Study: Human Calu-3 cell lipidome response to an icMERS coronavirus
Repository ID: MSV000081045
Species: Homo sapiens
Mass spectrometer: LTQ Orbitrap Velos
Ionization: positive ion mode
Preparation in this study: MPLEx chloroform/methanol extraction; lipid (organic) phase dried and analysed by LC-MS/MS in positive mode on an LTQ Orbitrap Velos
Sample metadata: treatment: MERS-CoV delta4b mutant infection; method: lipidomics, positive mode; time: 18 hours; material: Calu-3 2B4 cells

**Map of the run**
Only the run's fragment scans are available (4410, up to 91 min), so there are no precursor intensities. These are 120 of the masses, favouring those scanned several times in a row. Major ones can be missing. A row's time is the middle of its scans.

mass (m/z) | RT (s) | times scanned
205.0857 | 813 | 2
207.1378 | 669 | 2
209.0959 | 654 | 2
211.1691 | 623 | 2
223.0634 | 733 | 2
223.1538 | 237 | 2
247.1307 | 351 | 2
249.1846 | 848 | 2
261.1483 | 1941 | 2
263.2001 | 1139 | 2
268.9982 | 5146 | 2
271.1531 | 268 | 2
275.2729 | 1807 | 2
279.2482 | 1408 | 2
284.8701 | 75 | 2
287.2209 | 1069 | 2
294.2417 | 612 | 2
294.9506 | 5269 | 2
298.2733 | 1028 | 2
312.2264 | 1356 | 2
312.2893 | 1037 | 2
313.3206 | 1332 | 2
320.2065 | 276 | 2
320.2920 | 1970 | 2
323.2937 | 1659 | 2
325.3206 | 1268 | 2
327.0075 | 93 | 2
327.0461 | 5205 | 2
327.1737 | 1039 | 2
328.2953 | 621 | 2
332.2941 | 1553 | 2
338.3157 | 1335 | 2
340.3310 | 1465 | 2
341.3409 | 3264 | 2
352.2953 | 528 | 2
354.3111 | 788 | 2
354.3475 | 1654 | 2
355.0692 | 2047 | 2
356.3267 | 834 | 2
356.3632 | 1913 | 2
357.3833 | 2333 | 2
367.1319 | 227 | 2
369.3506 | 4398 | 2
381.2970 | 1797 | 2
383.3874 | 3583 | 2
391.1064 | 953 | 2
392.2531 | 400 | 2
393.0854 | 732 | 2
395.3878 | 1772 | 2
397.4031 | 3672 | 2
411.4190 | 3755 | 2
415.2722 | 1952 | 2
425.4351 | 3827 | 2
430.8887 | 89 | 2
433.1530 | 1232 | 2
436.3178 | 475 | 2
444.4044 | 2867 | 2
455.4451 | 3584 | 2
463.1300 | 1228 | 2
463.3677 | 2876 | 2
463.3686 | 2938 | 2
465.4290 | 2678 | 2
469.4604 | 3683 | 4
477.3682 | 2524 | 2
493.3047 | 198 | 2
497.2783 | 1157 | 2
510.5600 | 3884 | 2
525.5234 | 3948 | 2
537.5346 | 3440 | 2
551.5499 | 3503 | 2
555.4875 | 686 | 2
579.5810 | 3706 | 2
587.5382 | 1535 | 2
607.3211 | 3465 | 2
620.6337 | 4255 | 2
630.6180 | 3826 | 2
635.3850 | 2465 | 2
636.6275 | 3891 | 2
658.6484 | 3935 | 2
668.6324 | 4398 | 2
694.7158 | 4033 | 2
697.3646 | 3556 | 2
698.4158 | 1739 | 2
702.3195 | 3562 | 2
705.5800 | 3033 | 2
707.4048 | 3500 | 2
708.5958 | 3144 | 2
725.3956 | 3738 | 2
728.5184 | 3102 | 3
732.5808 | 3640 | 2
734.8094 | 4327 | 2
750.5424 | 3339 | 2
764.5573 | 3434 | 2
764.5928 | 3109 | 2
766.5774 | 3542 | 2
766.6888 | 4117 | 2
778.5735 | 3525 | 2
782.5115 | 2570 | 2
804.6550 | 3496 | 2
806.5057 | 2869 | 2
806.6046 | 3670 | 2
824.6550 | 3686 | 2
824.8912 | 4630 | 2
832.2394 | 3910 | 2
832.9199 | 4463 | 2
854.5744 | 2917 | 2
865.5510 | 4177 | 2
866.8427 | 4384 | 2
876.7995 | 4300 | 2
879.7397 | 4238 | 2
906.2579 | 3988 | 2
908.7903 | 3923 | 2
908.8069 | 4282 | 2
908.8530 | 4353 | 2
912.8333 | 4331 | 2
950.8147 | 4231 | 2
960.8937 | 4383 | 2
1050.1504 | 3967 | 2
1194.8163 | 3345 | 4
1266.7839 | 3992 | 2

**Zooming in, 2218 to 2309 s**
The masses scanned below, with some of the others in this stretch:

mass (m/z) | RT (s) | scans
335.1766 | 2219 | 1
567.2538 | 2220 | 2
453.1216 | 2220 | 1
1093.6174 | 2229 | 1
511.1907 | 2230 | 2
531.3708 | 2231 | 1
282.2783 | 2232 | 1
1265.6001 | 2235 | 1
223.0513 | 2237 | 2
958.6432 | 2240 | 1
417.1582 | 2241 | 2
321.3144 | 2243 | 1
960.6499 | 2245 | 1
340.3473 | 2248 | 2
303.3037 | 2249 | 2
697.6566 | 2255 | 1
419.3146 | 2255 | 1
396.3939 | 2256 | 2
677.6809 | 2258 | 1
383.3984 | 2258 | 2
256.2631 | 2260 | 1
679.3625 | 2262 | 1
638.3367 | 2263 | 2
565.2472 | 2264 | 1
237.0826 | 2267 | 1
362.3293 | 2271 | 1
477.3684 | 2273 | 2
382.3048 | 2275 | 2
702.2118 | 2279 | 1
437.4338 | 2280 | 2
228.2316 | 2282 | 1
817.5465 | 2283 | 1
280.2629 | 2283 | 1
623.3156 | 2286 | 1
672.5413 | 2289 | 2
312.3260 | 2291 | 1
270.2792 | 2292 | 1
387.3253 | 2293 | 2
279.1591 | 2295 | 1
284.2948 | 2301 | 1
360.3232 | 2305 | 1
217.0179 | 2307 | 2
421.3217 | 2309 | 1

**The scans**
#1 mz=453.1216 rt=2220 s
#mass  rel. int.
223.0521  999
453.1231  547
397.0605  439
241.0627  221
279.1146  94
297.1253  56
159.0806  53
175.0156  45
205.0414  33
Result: Losses from the precursor: C4H8 to 397.0605. Ranked ion formulas (unconfirmed): C21H27O7P2+ 0.34. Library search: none.

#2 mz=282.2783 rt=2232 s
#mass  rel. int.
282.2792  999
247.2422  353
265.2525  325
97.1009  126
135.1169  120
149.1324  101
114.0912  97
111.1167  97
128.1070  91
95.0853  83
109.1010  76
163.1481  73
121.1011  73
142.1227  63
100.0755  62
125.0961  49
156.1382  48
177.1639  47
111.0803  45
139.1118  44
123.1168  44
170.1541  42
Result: Tentatively the lipid FA 18:1 amide (C18H35NO, [M+H]+). (p = 0.61).
Assigned peaks: 95.0853 C7H11+; 97.1009 C7H13+; 100.0755 C5H10NO+; 109.1010 C8H13+; 111.0803 C7H11O+; 111.1167 C8H15+; 114.0912 C6H12NO+; 121.1011 C9H13+; 123.1168 C9H15+; 125.0961 C8H13O+; 128.1070 C7H14NO+; 135.1169 C10H15+; 139.1118 C9H15O+; 142.1227 C8H16NO+; 149.1324 C11H17+; 156.1382 C9H18NO+; 170.1541 C10H20NO+; 247.2422 C18H31+ (H2O + NH3 lost); 265.2525 C18H33O+ (NH3 lost); 282.2792 precursor

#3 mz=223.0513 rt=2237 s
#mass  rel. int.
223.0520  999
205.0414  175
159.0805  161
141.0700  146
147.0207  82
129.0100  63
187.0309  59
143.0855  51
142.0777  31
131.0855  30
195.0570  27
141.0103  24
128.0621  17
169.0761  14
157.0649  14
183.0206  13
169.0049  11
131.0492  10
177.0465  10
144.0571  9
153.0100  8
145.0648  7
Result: Ion formula probably C12H12ClO2+. This spectrum alone may not be enough to confirm it. (p = 0.61).
Assigned peaks: 129.0100 C6H6ClO+ (C6H6O lost); 131.0492 C9H7O+ (C3H5ClO lost); 131.0855 C10H11+ (C2HClO2 lost); 141.0103 C7H6ClO+ (C5H6O lost); 141.0700 C11H9+ (CH3ClO2 lost); 142.0777 C11H10+•; 143.0855 C11H11+ (CHClO2 lost); 145.0648 C10H9O+ (C2H3ClO lost); 147.0207 C6H8ClO2+ (C6H4 lost); 153.0100 C8H6ClO+ (C4H6O lost); 157.0649 C11H9O+ (CH3ClO lost); 159.0805 C11H11O+ (CHClO lost); 169.0049 C8H6ClO2+ (C4H6 lost); 177.0465 C11H10Cl+ (CH2O2 lost); 183.0206 C9H8ClO2+ (C3H4 lost); 187.0309 C12H8Cl+ (2 H2O lost); 195.0570 C11H12ClO+ (CO lost); 205.0414 C12H10ClO+ (H2O lost); 223.0520 precursor

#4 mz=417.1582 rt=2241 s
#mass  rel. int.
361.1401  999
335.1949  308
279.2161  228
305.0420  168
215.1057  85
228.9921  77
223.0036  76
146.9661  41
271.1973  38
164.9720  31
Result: Ion formula probably C19H31O6P2+. This scan alone may not settle the call. Some main peaks are unassigned, so the spectrum may be mixed.

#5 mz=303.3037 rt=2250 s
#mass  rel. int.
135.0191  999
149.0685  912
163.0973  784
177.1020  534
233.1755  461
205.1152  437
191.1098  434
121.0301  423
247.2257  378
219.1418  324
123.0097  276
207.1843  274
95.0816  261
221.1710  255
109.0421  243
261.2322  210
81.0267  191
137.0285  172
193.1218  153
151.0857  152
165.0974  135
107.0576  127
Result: The ion is C22H39+. This scan alone may not settle the call. Some main peaks are unassigned, so the spectrum may be mixed.

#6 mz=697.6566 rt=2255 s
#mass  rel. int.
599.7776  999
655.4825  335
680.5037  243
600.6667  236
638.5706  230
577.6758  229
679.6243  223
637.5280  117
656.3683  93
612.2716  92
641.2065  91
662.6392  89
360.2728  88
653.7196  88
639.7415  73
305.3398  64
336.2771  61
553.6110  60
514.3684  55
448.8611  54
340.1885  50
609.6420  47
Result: Ion formula probably C44H86N2NaO2+. Another ion of the same compound would help confirm this. Some main peaks are unassigned, so the spectrum may be mixed.

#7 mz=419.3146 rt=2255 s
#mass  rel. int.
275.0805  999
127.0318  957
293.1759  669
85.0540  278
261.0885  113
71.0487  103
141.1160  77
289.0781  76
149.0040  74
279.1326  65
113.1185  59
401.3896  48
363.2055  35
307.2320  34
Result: The ion is C26H43O4+. This scan alone may not settle the call. Some main peaks are unassigned, so the spectrum may be mixed.

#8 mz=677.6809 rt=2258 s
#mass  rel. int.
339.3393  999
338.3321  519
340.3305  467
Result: Ion formula probably C44H87N2O2+. What was isolated is the M+2 isotope of that ion.

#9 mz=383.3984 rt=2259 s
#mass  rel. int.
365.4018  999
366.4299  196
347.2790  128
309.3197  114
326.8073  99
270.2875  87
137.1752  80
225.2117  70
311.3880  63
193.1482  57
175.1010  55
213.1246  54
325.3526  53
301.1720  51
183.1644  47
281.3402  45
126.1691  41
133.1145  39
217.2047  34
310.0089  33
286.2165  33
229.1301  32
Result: Ion formula probably C24H51N2O+. This scan alone may not settle the call.

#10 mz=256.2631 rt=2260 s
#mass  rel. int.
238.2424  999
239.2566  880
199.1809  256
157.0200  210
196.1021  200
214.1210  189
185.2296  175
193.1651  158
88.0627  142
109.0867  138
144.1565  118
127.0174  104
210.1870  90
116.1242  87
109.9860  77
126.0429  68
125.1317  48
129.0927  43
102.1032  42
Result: Ion formula probably C16H34NO+. This scan alone may not settle the call. Some main peaks are unassigned, so the spectrum may be mixed.

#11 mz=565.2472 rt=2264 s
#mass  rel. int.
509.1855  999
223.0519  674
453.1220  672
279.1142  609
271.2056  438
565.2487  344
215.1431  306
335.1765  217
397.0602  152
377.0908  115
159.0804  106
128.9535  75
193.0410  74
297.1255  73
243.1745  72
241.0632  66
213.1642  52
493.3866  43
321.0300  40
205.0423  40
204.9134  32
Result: Ion formula probably C29H43O7P2+. (p = 0.58).
Assigned peaks: 159.0804 C11H11O+; 213.1642 C16H21+; 215.1431 C15H19O+; 223.0519 C11H12O3P+; 241.0632 C11H14O4P+; 243.1745 C17H23O+; 271.2056 C19H27O+; 279.1142 C15H20O3P+; 297.1255 C15H22O4P+; 335.1765 C19H28O3P+; 377.0908 C15H23O7P2+; 397.0602 C17H19O7P2+; 453.1220 C21H27O7P2+; 509.1855 C25H35O7P2+ (C4H8 lost); 565.2487 precursor

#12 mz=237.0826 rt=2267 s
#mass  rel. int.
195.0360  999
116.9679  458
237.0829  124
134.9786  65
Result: Likely inorganic or metal-containing ion. (p = 0.93)

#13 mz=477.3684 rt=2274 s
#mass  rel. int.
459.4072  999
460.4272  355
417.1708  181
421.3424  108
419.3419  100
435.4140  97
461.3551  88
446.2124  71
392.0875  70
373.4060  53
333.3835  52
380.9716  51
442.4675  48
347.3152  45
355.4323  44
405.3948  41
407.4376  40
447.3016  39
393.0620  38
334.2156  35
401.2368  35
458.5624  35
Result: Ion formula probably C28H49N2O4+. This scan alone may not settle the call.

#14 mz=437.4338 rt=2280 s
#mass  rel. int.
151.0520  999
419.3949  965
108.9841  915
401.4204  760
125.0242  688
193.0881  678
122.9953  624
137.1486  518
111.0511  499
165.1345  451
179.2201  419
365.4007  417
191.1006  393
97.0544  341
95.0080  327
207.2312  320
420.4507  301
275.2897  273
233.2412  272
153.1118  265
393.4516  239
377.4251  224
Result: The ion is C29H57O2+. This scan alone may not settle the call. Some main peaks are unassigned, so the spectrum may be mixed.

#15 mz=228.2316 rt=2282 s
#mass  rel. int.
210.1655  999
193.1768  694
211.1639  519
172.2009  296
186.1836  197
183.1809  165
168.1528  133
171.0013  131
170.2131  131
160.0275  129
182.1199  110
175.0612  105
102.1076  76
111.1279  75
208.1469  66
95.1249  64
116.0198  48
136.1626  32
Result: Ion formula probably C14H30NO+. This scan alone may not settle the call. Some main peaks are unassigned, so the spectrum may be mixed.

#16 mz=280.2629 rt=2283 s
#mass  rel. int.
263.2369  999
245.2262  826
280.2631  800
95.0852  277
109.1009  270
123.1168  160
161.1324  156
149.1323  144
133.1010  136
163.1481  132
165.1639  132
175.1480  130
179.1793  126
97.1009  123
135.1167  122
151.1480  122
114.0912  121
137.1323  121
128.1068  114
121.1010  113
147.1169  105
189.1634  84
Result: Likely the lipid FA 18:2 amide (C18H33NO, [M+H]+). (p = 0.75).
Assigned peaks: 95.0852 C7H11+; 97.1009 C7H13+; 109.1009 C8H13+; 114.0912 C6H12NO+; 121.1010 C9H13+; 123.1168 C9H15+; 128.1068 C7H14NO+; 133.1010 C10H13+; 135.1167 C10H15+; 137.1323 C10H17+; 147.1169 C11H15+; 149.1323 C11H17+; 151.1480 C11H19+; 163.1481 C12H19+; 165.1639 C12H21+; 179.1793 C13H23+; 245.2262 C18H29+ (H2O + NH3 lost); 263.2369 C18H31O+ (NH3 lost); 280.2631 precursor

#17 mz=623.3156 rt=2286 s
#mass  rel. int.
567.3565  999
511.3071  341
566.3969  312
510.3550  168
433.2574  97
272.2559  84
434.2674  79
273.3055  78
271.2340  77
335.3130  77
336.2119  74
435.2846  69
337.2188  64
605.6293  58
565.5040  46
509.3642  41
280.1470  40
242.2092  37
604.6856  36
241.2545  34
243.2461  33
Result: Ion formula probably C33H51O7P2+. What was isolated is the M+2 isotope of that ion.

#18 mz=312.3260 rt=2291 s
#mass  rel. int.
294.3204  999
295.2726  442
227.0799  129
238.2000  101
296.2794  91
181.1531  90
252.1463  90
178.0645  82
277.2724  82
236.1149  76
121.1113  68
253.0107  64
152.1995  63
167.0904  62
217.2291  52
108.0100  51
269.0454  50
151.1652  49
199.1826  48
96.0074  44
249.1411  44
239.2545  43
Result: Ion formula probably C20H42NO+. This scan alone may not settle the call. Some main peaks are unassigned, so the spectrum may be mixed.

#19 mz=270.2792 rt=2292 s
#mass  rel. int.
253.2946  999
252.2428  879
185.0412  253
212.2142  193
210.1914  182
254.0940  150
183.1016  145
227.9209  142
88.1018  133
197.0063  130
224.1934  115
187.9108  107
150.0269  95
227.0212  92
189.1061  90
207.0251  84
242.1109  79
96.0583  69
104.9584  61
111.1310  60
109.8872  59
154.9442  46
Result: Ion formula probably C17H36NO+. This scan alone may not settle the call. Some main peaks are unassigned, so the spectrum may be mixed.

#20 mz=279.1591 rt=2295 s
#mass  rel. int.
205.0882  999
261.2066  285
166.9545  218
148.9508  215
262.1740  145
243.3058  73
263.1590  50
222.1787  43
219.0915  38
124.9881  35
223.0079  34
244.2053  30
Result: The ion is C16H23O4+. This scan alone may not settle the call. Some main peaks are unassigned, so the spectrum may be mixed.

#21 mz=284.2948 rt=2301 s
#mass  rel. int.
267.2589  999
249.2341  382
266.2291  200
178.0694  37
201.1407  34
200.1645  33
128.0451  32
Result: Ion formula probably C18H38NO+. Some main peaks are unassigned, so the spectrum may be mixed.

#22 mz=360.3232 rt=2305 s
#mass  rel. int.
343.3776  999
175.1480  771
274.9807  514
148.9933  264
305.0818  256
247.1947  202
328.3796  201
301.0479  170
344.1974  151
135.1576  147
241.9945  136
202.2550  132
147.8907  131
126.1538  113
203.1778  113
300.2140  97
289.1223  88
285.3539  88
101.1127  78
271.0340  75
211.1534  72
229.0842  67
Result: Ion formula probably C22H43NNaO+. Another ion of the same compound would help confirm this.

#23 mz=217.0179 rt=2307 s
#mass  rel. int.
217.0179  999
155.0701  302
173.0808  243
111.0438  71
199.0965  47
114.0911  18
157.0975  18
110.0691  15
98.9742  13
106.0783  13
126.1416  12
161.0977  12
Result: Small ions: 111.0438 C6H7O2+. Formula: undetermined. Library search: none.

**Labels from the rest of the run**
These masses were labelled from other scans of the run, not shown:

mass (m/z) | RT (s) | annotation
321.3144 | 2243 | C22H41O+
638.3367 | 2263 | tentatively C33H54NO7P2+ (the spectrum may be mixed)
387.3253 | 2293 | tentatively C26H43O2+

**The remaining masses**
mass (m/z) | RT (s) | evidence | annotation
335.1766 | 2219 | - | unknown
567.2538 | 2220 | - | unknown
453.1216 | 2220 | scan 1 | unknown
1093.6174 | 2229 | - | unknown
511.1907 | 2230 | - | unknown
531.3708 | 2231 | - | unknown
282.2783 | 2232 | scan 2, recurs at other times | tentatively FA 18:1 amide, C18H35NO [M+H]+, usually a lab contaminant (perhaps background, or a peak's tail)
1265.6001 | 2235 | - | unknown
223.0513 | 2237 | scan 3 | tentatively C12H12ClO2+
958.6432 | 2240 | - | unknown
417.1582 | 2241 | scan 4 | tentatively C19H31O6P2+ (the spectrum may be mixed)
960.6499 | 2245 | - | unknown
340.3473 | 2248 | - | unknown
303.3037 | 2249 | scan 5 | probably C22H39+ (the spectrum may be mixed)
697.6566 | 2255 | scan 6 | tentatively C44H86N2NaO2+ (the spectrum may be mixed)
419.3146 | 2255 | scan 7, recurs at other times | probably C26H43O4+ (the spectrum may be mixed) (perhaps background, or a peak's tail)
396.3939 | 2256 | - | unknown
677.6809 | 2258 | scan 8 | perhaps an isotope peak of C44H87N2O2+
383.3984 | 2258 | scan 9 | tentatively C24H51N2O+
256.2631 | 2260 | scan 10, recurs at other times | tentatively C16H34NO+ (the spectrum may be mixed) (perhaps background, or a peak's tail)
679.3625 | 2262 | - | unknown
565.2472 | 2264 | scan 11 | tentatively C29H43O7P2+
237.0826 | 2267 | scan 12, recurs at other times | probably an inorganic or metal-containing ion (perhaps background, or a peak's tail)
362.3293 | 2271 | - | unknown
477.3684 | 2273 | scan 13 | tentatively C28H49N2O4+
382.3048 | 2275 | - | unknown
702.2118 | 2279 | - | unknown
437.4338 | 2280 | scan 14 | probably C29H57O2+ (the spectrum may be mixed)
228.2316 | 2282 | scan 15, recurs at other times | tentatively C14H30NO+ (the spectrum may be mixed) (perhaps background, or a peak's tail)
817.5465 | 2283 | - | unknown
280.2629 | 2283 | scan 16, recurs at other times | likely FA 18:2 amide, C18H33NO [M+H]+ (perhaps background, or a peak's tail)
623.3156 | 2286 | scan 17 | perhaps an isotope peak of C33H51O7P2+
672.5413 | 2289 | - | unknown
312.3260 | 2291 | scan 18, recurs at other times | tentatively C20H42NO+ (the spectrum may be mixed) (perhaps background, or a peak's tail)
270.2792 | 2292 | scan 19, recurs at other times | tentatively C17H36NO+ (the spectrum may be mixed) (perhaps background, or a peak's tail)
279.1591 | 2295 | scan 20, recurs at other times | probably C16H23O4+ (the spectrum may be mixed) (perhaps background, or a peak's tail)
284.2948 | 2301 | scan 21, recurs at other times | tentatively C18H38NO+ (the spectrum may be mixed) (perhaps background, or a peak's tail)
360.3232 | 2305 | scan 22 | tentatively C22H43NNaO+
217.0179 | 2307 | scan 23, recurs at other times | unknown (perhaps background, or a peak's tail)
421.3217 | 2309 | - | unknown